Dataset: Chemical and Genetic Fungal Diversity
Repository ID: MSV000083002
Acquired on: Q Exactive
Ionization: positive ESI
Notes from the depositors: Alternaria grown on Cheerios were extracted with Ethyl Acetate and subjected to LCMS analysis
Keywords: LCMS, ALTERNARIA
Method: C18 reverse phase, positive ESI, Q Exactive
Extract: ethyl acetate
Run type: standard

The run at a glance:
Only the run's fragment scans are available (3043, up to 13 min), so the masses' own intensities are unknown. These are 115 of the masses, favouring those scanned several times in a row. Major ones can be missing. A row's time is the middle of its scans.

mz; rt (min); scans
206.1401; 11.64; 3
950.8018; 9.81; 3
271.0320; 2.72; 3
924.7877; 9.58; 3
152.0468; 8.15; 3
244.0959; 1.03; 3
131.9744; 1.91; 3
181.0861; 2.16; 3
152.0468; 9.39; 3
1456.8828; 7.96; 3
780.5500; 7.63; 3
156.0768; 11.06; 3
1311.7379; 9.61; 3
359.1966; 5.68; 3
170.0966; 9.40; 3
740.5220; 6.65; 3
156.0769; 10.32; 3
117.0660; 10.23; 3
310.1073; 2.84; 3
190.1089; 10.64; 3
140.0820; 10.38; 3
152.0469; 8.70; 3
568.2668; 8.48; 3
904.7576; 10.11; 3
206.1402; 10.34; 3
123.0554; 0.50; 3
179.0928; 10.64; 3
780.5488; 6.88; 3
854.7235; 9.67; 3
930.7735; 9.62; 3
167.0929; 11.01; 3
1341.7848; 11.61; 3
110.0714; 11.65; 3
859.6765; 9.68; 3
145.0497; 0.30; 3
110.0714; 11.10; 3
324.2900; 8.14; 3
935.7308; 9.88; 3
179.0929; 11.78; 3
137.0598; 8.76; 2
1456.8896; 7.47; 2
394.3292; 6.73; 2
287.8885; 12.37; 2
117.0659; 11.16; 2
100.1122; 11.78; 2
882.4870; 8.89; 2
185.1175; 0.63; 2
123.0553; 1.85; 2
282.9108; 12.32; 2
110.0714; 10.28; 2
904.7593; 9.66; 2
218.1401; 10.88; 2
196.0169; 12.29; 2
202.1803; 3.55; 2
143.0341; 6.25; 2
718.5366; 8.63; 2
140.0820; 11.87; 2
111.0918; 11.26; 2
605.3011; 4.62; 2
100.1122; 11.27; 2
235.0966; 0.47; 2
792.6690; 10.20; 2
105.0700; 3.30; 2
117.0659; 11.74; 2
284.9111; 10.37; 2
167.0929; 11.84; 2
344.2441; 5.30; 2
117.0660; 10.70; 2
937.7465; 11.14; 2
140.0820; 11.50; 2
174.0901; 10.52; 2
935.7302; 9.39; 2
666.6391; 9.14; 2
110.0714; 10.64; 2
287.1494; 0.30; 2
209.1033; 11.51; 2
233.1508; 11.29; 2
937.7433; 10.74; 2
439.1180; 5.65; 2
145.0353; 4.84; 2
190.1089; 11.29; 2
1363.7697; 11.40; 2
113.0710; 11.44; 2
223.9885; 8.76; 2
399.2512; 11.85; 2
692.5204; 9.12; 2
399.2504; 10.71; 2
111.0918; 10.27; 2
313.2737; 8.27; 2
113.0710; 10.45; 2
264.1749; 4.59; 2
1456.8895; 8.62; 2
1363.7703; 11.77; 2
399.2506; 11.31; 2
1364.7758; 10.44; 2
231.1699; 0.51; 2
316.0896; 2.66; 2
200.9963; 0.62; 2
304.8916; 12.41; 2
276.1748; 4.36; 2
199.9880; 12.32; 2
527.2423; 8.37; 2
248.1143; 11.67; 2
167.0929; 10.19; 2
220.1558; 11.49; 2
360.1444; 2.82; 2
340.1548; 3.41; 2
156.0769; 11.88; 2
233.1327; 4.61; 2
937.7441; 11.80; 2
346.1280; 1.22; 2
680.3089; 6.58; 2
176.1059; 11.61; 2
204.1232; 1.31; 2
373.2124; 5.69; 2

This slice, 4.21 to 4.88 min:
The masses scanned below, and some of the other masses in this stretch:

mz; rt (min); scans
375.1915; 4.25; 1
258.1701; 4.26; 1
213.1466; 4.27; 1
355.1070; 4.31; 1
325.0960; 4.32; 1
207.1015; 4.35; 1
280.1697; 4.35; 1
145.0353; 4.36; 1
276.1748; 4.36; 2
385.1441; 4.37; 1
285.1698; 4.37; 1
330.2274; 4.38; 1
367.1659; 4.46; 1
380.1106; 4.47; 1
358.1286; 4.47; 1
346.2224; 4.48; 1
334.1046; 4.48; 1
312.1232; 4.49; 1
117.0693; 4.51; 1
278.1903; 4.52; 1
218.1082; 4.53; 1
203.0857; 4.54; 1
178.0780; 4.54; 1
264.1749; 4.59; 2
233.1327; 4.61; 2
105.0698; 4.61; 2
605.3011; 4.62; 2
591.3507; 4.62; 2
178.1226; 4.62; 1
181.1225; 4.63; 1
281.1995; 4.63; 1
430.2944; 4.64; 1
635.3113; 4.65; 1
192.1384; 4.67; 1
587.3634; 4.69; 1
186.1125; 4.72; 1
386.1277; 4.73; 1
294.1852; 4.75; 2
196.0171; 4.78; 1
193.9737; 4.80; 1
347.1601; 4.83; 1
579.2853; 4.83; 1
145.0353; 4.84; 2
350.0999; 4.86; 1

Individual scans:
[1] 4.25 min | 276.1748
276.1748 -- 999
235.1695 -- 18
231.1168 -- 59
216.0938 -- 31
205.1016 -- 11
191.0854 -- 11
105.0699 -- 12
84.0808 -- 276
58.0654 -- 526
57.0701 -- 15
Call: Level 3: C20H21N | [M+H]+ | cyclobenzaprine or isomer | C1=Cc2ccccc2C(=CCCN(C)C)c2ccccc21. (Benzenoids > Dibenzocycloheptenes).
Annotated peaks:
- 276.1748 = precursor
- 231.1168 = C18H15+ loss of C2H7N
- 205.1016 = C16H13+ loss of C4H9N
- 191.0854 = C15H11+ loss of C5H11N
- 105.0699 = C8H9+
- 84.0808 = C5H10N+
- 58.0654 = C3H8N+

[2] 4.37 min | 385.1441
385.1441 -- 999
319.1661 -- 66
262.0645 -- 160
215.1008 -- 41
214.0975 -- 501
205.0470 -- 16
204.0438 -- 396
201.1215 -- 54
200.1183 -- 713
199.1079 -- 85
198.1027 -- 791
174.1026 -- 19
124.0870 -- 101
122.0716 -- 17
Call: Ion C18H21N6O2S+, likely [M+H]+ of C18H20N6O2S; structure open. (p = 0.99).
Ranked candidates for C18H20N6O2S [M+H]+:
- Cc1cc(C)nc(Nc2ccc(S(=O)(=O)Nc3nc(C)cc(C)n3)cc2)n1 (in silico), p=0.23
- not listed, p=0.77
Annotated peaks:
- 385.1441 = precursor
- 319.1661 = C18H19N6+ loss of H2O2S
- 262.0645 = C12H12N3O2S+
- 214.0975 = C12H12N3O+
- 200.1183 = C12H14N3+
- 124.0870 = C6H10N3+

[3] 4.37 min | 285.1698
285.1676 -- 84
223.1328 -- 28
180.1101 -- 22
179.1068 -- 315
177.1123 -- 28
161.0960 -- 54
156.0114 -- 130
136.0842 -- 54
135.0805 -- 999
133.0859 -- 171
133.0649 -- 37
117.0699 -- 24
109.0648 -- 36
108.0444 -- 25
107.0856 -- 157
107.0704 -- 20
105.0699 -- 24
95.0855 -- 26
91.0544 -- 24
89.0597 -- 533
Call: Ion C15H25O5+, likely [M+H]+ of C15H24O5; structure open. (p = 0.99). Likely class: Phenol ethers.
Ranked candidates for C15H24O5 [M+H]+:
- CC1=CC2OCCOCCOCCOCCOC2C=C1, p=0.14
- 2-[2-[2-[2-(3-methylphenoxy)ethoxy]ethoxy]ethoxy]ethanol, Cc1cccc(OCCOCCOCCOCCO)c1, p=0.11
- 2-[2-[2-[2-(4-methylphenoxy)ethoxy]ethoxy]ethoxy]ethanol, Cc1ccc(OCCOCCOCCOCCO)cc1, p=0.11
- not listed, p=0.64
Annotated peaks:
- 285.1676 = precursor
- 179.1068 = C11H15O2+
- 135.0805 = C9H11O+
- 133.0859 = C6H13O3+
- 107.0856 = C8H11+
- 89.0597 = C4H9O2+

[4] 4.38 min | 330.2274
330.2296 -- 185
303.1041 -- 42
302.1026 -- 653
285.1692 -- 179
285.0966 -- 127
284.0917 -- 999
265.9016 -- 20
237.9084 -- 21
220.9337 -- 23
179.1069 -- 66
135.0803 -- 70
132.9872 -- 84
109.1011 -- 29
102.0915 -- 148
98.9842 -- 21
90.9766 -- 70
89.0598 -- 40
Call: Ion formula probably C17H32NO5+. A better scan would help confirm this. Much of the strong signal is not assigned to this ion.

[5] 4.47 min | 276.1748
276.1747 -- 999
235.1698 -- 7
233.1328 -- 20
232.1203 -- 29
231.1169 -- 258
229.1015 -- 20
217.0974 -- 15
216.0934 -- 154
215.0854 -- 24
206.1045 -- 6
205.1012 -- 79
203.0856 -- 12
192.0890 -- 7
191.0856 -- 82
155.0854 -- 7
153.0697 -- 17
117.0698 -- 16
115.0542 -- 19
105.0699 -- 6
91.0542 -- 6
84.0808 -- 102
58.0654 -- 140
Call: Likely cyclobenzaprine, CN(C)CCC=C1c2ccccc2C=Cc2ccccc21 (C20H21N, [M+H]+). (p = 0.75). Likely class: Dibenzocycloheptenes.
Ranked candidates for C20H21N [M+H]+:
- cyclobenzaprine, CN(C)CCC=C1c2ccccc2C=Cc2ccccc21, p=0.75
- not listed, p=0.25
Annotated peaks:
- 276.1747 = precursor
- 233.1328 = C18H17+ loss of C2H5N
- 231.1169 = C18H15+ loss of C2H7N
- 216.0934 = C17H12+•
- 205.1012 = C16H13+ from *C=C1c2ccccc2C=Cc2ccccc21
- 203.0856 = C16H11+ from *C=C1c2ccccc2C=Cc2ccccc21
- 191.0856 = C15H11+ loss of C5H11N
- 153.0697 = C12H9+
- 117.0698 = C9H9+
- 115.0542 = C9H7+
- 84.0808 = C5H10N+
- 58.0654 = C3H8N+ dimethyliminium

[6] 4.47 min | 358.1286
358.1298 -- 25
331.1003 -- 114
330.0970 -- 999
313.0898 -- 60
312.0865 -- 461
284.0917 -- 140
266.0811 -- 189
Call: Ion C19H20NO6+, likely [M+H]+ of C19H19NO6; structure open. (p = 0.88).
Ranked candidates for C19H19NO6 [M+H]+:
- CCOC(=O)c1cn2c(cc1=O)-c1cc3c(cc1CC2)OCC(O)CO3, p=0.10
- not listed, p=0.90
Annotated peaks:
- 358.1298 = precursor
- 330.0970 = C17H16NO6+ loss of C2H4
- 312.0865 = C17H14NO5+ loss of C2H6O
- 284.0917 = C16H14NO4+ loss of C3H6O2
- 266.0811 = C16H12NO3+ loss of C3H8O3

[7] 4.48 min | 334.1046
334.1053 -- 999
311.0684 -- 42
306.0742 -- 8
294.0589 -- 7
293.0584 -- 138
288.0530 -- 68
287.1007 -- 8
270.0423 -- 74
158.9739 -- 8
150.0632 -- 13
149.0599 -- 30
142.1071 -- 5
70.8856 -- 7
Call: The ion is C18H17NNaO4+. This ion alone may not settle the call.

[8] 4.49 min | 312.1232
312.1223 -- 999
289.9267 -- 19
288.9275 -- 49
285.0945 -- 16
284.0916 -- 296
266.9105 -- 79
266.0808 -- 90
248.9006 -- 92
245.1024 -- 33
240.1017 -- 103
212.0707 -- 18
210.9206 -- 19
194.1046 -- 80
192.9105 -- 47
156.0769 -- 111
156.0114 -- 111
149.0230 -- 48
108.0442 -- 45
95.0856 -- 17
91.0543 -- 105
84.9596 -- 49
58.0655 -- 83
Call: The ion is C18H18NO4+. (p = 0.96).
Annotated peaks:
- 312.1223 = precursor
- 284.0916 = C16H14NO4+ loss of C2H4
- 266.0808 = C16H12NO3+ loss of C2H6O
- 240.1017 = C15H14NO2+ loss of C3H4O2
- 212.0707 = C13H10NO2+
- 149.0230 = C8H5O3+
- 108.0442 = C6H6NO+
- 95.0856 = C7H11+
- 91.0543 = C7H7+
- 58.0655 = C3H8N+

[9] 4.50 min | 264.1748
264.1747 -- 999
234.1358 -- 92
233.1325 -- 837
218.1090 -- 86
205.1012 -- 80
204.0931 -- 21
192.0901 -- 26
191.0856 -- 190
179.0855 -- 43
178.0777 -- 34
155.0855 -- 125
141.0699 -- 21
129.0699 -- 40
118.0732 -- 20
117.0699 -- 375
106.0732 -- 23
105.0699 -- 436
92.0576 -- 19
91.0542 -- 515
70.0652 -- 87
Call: C19H21N, seen as [M+H]+. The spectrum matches Nortriptyline, CNCCC=C1c2ccccc2CCc2ccccc21 (MSI level 2).
Annotated peaks:
- 264.1747 = precursor
- 233.1325 = C18H17+ loss of CH5N
- 218.1090 = C17H14+•
- 205.1012 = C16H13+ from *C=C1c2ccccc2CCc2ccccc21
- 191.0856 = C15H11+ loss of C4H11N
- 179.0855 = C14H11+ loss of C5H11N
- 155.0855 = C12H11+
- 141.0699 = C11H9+
- 129.0699 = C10H9+
- 117.0699 = C9H9+
- 105.0699 = C8H9+
- 91.0542 = C7H7+ benzyl/tropylium
- 70.0652 = C4H8N+

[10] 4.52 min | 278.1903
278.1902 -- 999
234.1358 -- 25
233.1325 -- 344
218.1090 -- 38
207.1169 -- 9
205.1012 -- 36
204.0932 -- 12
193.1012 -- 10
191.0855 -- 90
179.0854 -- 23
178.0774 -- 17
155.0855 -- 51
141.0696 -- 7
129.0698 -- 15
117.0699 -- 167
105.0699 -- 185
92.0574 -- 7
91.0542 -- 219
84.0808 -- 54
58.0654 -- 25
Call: [M+H]+, C20H23N, CN(C)CCC=C1c2ccccc2CCc2ccccc21, Amitriptyline [level 2]. Belongs to Benzenoids > Dibenzocycloheptenes.
Annotated peaks:
- 278.1902 = precursor
- 233.1325 = C18H17+ loss of C2H7N
- 218.1090 = C17H14+•
- 207.1169 = C16H15+ from *C=C1c2ccccc2CCc2ccccc21
- 205.1012 = C16H13+ from *C=C1c2ccccc2CCc2ccccc21
- 193.1012 = C15H13+ loss of C5H11N
- 191.0855 = C15H11+ loss of C5H13N
- 179.0854 = C14H11+ loss of C6H13N
- 155.0855 = C12H11+
- 141.0696 = C11H9+
- 129.0698 = C10H9+
- 117.0699 = C9H9+
- 105.0699 = C8H9+
- 91.0542 = C7H7+ benzyl/tropylium
- 84.0808 = C5H10N+
- 58.0654 = C3H8N+ dimethyliminium

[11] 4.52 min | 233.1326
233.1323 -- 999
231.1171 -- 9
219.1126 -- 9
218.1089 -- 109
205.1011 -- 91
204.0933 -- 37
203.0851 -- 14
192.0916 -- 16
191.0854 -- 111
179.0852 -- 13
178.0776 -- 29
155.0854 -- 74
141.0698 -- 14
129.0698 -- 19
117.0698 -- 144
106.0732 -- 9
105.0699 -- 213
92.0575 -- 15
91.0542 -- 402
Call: The ion is C18H17+. (p = 1.00).
Annotated peaks:
- 233.1323 = precursor
- 218.1089 = C17H14+•
- 205.1011 = C16H13+ loss of C2H4
- 191.0854 = C15H11+ loss of C3H6
- 155.0854 = C12H11+ loss of C6H6
- 129.0698 = C10H9+
- 117.0698 = C9H9+
- 105.0699 = C8H9+
- 91.0542 = C7H7+

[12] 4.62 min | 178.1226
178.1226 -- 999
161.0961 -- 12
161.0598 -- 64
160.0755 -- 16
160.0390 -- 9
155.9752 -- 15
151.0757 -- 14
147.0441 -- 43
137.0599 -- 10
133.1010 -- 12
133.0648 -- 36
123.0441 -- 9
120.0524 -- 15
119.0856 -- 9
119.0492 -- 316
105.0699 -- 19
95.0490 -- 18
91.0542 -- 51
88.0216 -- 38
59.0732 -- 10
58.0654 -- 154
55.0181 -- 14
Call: The ion is C11H16NO+. (p = 0.96).
Ranked candidates for C11H16NO [M]+:
- (2-formylphenyl)methyl-trimethylazanium, C[N+](C)(C)Cc1ccccc1C=O, p=0.25
- trimethyl(phenacyl)azanium, C[N+](C)(C)CC(=O)c1ccccc1, p=0.04
- (3-formylphenyl)methyl-trimethylazanium, C[N+](C)(C)Cc1cccc(C=O)c1, p=0.03
- not listed, p=0.68
Annotated peaks:
- 178.1226 = precursor
- 133.0648 = C9H9O+ loss of C2H7N
- 119.0492 = C8H7O+ loss of C3H9N
- 105.0699 = C8H9+ loss of C3H7NO
- 95.0490 = C6H7O+ loss of C5H9N
- 91.0542 = C7H7+ loss of C4H9NO
- 58.0654 = C3H8N+
- 55.0181 = C3H3O+

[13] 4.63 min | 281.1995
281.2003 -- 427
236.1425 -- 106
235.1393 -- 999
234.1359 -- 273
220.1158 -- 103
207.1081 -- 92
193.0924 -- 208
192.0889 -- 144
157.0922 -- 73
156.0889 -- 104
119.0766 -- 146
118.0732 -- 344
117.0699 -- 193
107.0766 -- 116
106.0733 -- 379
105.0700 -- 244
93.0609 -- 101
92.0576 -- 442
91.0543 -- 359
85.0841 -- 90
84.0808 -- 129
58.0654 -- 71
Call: Fragments with one fitting formula: 117.0699 C9H9+, 105.0700 C8H9+, 91.0543 C7H7+, 84.0808 C5H10N+, 58.0654 C3H8N+. Often a marker: 91.0543 (benzyl or tropylium); isomers are possible.

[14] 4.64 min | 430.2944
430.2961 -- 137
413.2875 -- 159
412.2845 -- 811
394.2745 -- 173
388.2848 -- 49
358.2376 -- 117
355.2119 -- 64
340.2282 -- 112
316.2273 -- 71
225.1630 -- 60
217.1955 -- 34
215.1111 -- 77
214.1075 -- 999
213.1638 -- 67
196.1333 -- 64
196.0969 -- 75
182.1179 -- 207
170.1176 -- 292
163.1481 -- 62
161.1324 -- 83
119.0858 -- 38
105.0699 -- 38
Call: [M+H]+ of C26H39NO4; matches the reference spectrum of CCC(C)c1c(O)c(C(=O)C2C3C(C)CC(C)CC3C=CC2C2(C)OC2C)c(O)n1C.
Annotated peaks:
- 430.2961 = precursor
- 412.2845 = C26H38NO3+ loss of H2O
- 394.2745 = C26H36NO2+ loss of 2 H2O
- 388.2848 = C24H38NO3+ loss of C2H2O
- 358.2376 = C22H32NO3+ from *C1C=CC2CC(C)CC(C)C2C1C(=O)c1c(O)c(C(C)CC)n(C)c1O
- 340.2282 = C22H30NO2+ loss of C4H10O2
- 316.2273 = C20H30NO2+
- 225.1630 = C17H21+
- 217.1955 = C16H25+
- 214.1075 = C10H16NO4+
- 213.1638 = C16H21+
- 196.1333 = C11H18NO2+
- 196.0969 = C10H14NO3+ from *C(=O)c1c(O)c(C(C)CC)n(C)c1O
- 182.1179 = C10H16NO2+
- 170.1176 = C9H16NO2+ from *c1c(O)c(C(C)CC)n(C)c1O
- 163.1481 = C12H19+
- 161.1324 = C12H17+
- 119.0858 = C9H11+
- 105.0699 = C8H9+

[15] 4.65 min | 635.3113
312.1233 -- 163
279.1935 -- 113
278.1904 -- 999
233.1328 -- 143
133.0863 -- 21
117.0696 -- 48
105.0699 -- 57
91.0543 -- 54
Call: Fragments with one fitting formula: 105.0699 C8H9+, 91.0543 C7H7+.

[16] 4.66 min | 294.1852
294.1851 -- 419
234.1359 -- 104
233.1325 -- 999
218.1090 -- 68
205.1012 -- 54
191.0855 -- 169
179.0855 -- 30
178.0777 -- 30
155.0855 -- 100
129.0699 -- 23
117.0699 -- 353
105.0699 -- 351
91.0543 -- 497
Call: The ion is C20H24NO+. (p = 1.00). Likely class: Dibenzocycloheptenes.
Annotated peaks:
- 294.1851 = precursor
- 233.1325 = C18H17+ loss of C2H7NO
- 205.1012 = C16H13+ loss of C4H11NO
- 191.0855 = C15H11+
- 155.0855 = C12H11+
- 117.0699 = C9H9+
- 105.0699 = C8H9+
- 91.0543 = C7H7+

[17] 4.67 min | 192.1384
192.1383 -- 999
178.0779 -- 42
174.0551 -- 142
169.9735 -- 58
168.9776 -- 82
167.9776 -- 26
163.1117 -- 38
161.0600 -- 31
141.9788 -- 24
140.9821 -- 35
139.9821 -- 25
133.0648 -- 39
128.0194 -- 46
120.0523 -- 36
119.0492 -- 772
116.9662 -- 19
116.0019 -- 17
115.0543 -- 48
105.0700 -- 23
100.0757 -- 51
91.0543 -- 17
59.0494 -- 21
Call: The ion is C12H18NO+. (p = 1.00).
Annotated peaks:
- 192.1383 = precursor
- 163.1117 = C11H15O+ loss of CH3N
- 133.0648 = C9H9O+ loss of C3H9N
- 119.0492 = C8H7O+ loss of C4H11N
- 115.0543 = C9H7+
- 100.0757 = C5H10NO+ loss of C7H8

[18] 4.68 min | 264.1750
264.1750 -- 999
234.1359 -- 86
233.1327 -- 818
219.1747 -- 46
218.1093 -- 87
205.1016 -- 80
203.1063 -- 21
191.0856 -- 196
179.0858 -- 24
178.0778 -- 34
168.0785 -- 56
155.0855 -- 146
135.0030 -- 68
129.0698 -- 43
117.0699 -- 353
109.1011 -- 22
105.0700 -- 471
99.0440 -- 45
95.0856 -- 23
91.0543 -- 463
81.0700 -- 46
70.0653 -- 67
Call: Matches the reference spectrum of Nortriptyline. Formula C19H21N, ion [M+H]+, structure CNCCC=C1c2ccccc2CCc2ccccc21. Compound class: Dibenzocycloheptenes.
Annotated peaks:
- 264.1750 = precursor
- 233.1327 = C18H17+ loss of CH5N
- 218.1093 = C17H14+•
- 205.1016 = C16H13+ from *C=C1c2ccccc2CCc2ccccc21
- 191.0856 = C15H11+ loss of C4H11N
- 179.0858 = C14H11+ loss of C5H11N
- 155.0855 = C12H11+
- 129.0698 = C10H9+
- 117.0699 = C9H9+
- 105.0700 = C8H9+
- 91.0543 = C7H7+ benzyl/tropylium
- 70.0653 = C4H8N+

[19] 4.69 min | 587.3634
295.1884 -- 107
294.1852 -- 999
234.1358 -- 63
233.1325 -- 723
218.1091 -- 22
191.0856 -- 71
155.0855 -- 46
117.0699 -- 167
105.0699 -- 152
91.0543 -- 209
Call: The ion is C40H47N2O2+. (p = 0.99). Likely class: Dibenzocycloheptenes.
Annotated peaks:
- 294.1852 = C20H24NO+
- 233.1325 = C18H17+
- 191.0856 = C15H11+
- 155.0855 = C12H11+
- 117.0699 = C9H9+
- 105.0699 = C8H9+
- 91.0543 = C7H7+

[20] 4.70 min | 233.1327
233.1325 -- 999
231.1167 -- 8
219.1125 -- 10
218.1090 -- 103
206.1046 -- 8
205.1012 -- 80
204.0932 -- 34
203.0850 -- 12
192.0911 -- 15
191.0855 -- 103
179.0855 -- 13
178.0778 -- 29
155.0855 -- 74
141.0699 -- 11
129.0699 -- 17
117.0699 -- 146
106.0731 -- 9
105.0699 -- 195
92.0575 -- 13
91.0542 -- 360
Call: The ion is C18H17+. Possibly formed in the source. (p = 1.00).
Annotated peaks:
- 233.1325 = precursor
- 218.1090 = C17H14+•
- 205.1012 = C16H13+ loss of C2H4
- 191.0855 = C15H11+ loss of C3H6
- 155.0855 = C12H11+ loss of C6H6
- 129.0699 = C10H9+
- 117.0699 = C9H9+
- 105.0699 = C8H9+
- 91.0542 = C7H7+

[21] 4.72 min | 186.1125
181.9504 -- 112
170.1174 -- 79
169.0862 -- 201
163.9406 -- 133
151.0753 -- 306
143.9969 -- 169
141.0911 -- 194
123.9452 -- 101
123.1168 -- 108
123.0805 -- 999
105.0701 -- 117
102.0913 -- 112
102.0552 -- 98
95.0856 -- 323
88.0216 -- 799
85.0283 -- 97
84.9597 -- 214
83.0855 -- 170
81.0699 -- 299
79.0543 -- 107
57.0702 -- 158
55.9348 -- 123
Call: Ion C9H16NO3+, likely [M+NH4]+ of C9H12O3; structure open. (p = 0.98).
Annotated peaks:
- 169.0862 = C9H13O3+ loss of NH3
- 151.0753 = C9H11O2+ loss of H2O + NH3
- 141.0911 = C8H13O2+ loss of CH3NO
- 123.0805 = C8H11O+ loss of CH5NO2
- 105.0701 = C8H9+
- 95.0856 = C7H11+ loss of C2H5NO3
- 85.0283 = C4H5O2+
- 83.0855 = C6H11+
- 81.0699 = C6H9+
- 79.0543 = C6H7+
- 57.0702 = C4H9+

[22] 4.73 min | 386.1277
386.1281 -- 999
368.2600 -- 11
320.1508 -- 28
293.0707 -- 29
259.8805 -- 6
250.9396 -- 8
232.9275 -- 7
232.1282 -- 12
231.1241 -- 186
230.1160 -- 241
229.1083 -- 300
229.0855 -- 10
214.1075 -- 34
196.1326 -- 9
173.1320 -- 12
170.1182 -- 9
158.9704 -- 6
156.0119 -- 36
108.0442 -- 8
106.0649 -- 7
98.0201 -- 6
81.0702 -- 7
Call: Ion C18H20N5O3S+, likely [M+H]+ of C18H19N5O3S; structure open. (p = 0.99).
Ranked candidates for C18H19N5O3S [M+H]+:
- Nc1ccc(S(=O)(=O)Nc2nc3ccccc3nc2N2CCOCC2)cc1, p=0.11
- not listed, p=0.89
Annotated peaks:
- 386.1281 = precursor
- 320.1508 = C18H18N5O+ loss of H2O2S
- 293.0707 = C12H13N4O3S+ loss of C6H7N
- 231.1241 = C12H15N4O+
- 230.1160 = C12H14N4O+•
- 229.1083 = C12H13N4O+
- 173.1320 = C13H17+
- 156.0119 = C6H6NO2S+

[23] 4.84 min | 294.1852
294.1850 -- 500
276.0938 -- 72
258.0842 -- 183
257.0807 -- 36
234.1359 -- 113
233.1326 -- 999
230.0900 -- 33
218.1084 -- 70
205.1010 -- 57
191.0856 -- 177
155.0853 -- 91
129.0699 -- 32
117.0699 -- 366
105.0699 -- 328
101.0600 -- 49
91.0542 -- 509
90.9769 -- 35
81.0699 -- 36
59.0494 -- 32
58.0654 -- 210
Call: Likely Amitriptylinoxide, C[N+](C)([O-])CCC=C1c2ccccc2CCc2ccccc21 (C20H23NO, [M+H]+). (p = 0.81). Likely class: Dibenzocycloheptenes.
Ranked candidates for C20H23NO [M+H]+:
- Amitriptylinoxide, C[N+](C)([O-])CCC=C1c2ccccc2CCc2ccccc21, p=0.81
- not listed, p=0.19
Annotated peaks:
- 294.1850 = precursor
- 233.1326 = C18H17+ from *CCC=C1c2ccccc2CCc2ccccc21
- 205.1010 = C16H13+ from *C=C1c2ccccc2CCc2ccccc21
- 191.0856 = C15H11+
- 155.0853 = C12H11+
- 117.0699 = C9H9+
- 105.0699 = C8H9+
- 91.0542 = C7H7+ benzyl/tropylium
- 58.0654 = C3H8N+ dimethyliminium

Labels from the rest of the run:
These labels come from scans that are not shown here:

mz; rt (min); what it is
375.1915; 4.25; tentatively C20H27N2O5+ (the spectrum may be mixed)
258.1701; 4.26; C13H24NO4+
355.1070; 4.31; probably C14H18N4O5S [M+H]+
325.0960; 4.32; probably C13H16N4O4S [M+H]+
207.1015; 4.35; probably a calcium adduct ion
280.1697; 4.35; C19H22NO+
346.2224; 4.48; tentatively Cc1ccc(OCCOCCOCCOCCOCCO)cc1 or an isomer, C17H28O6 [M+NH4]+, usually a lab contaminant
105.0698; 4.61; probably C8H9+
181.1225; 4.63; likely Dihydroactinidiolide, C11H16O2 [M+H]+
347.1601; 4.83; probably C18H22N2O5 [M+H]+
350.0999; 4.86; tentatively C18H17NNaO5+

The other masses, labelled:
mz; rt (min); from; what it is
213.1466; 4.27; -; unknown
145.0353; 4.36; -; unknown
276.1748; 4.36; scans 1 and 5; likely cyclobenzaprine, C20H21N [M+H]+
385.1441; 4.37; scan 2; probably C18H20N6O2S [M+H]+
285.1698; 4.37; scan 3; probably C15H24O5 [M+H]+
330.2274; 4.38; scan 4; tentatively C17H32NO5+ (the spectrum may be mixed)
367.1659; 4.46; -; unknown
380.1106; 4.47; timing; probably [M+Na]+ of the molecule that gives 358.1286 (C19H19NO6)
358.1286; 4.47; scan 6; probably C19H19NO6 [M+H]+
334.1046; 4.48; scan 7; probably C18H17NNaO4+
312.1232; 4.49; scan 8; C18H18NO4+
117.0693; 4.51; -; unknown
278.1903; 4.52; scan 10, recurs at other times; putatively Amitriptyline, C20H23N [M+H]+ (perhaps background, or a peak's tail)
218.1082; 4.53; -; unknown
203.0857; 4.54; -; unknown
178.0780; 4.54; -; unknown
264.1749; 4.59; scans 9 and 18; putatively Nortriptyline, C19H21N [M+H]+
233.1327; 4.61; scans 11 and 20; C18H17+
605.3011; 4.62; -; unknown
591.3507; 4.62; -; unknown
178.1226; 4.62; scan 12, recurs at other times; C11H16NO+ (perhaps background, or a peak's tail)
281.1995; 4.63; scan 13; unknown
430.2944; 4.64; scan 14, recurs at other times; putatively CCC(C)c1c(O)c(C(=O)C2C3C(C)CC(C)CC3C=CC2C2(C)OC2C)c(O)n1C, C26H39NO4 [M+H]+ (perhaps background, or a peak's tail)
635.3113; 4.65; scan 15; unknown
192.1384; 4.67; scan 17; C12H18NO+
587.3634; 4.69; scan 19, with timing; probably [2M+H]+ of the molecule that gives 294.1852 (likely Amitriptylinoxide)
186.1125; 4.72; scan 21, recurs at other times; probably C9H12O3 [M+NH4]+ (perhaps background, or a peak's tail)
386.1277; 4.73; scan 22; probably C18H19N5O3S [M+H]+
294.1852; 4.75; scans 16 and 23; likely Amitriptylinoxide, C20H23NO [M+H]+
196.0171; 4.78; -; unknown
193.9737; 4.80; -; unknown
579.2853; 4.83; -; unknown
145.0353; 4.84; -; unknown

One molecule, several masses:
- At 4.47 min, 2 masses probably come from one molecule, C19H19NO6: 358.1286 [M+H]+ and 380.1106 [M+Na]+.
- At 4.75 min, 2 masses probably come from one molecule, likely Amitriptylinoxide (C20H23NO): 294.1852 [M+H]+ and 587.3634 [2M+H]+.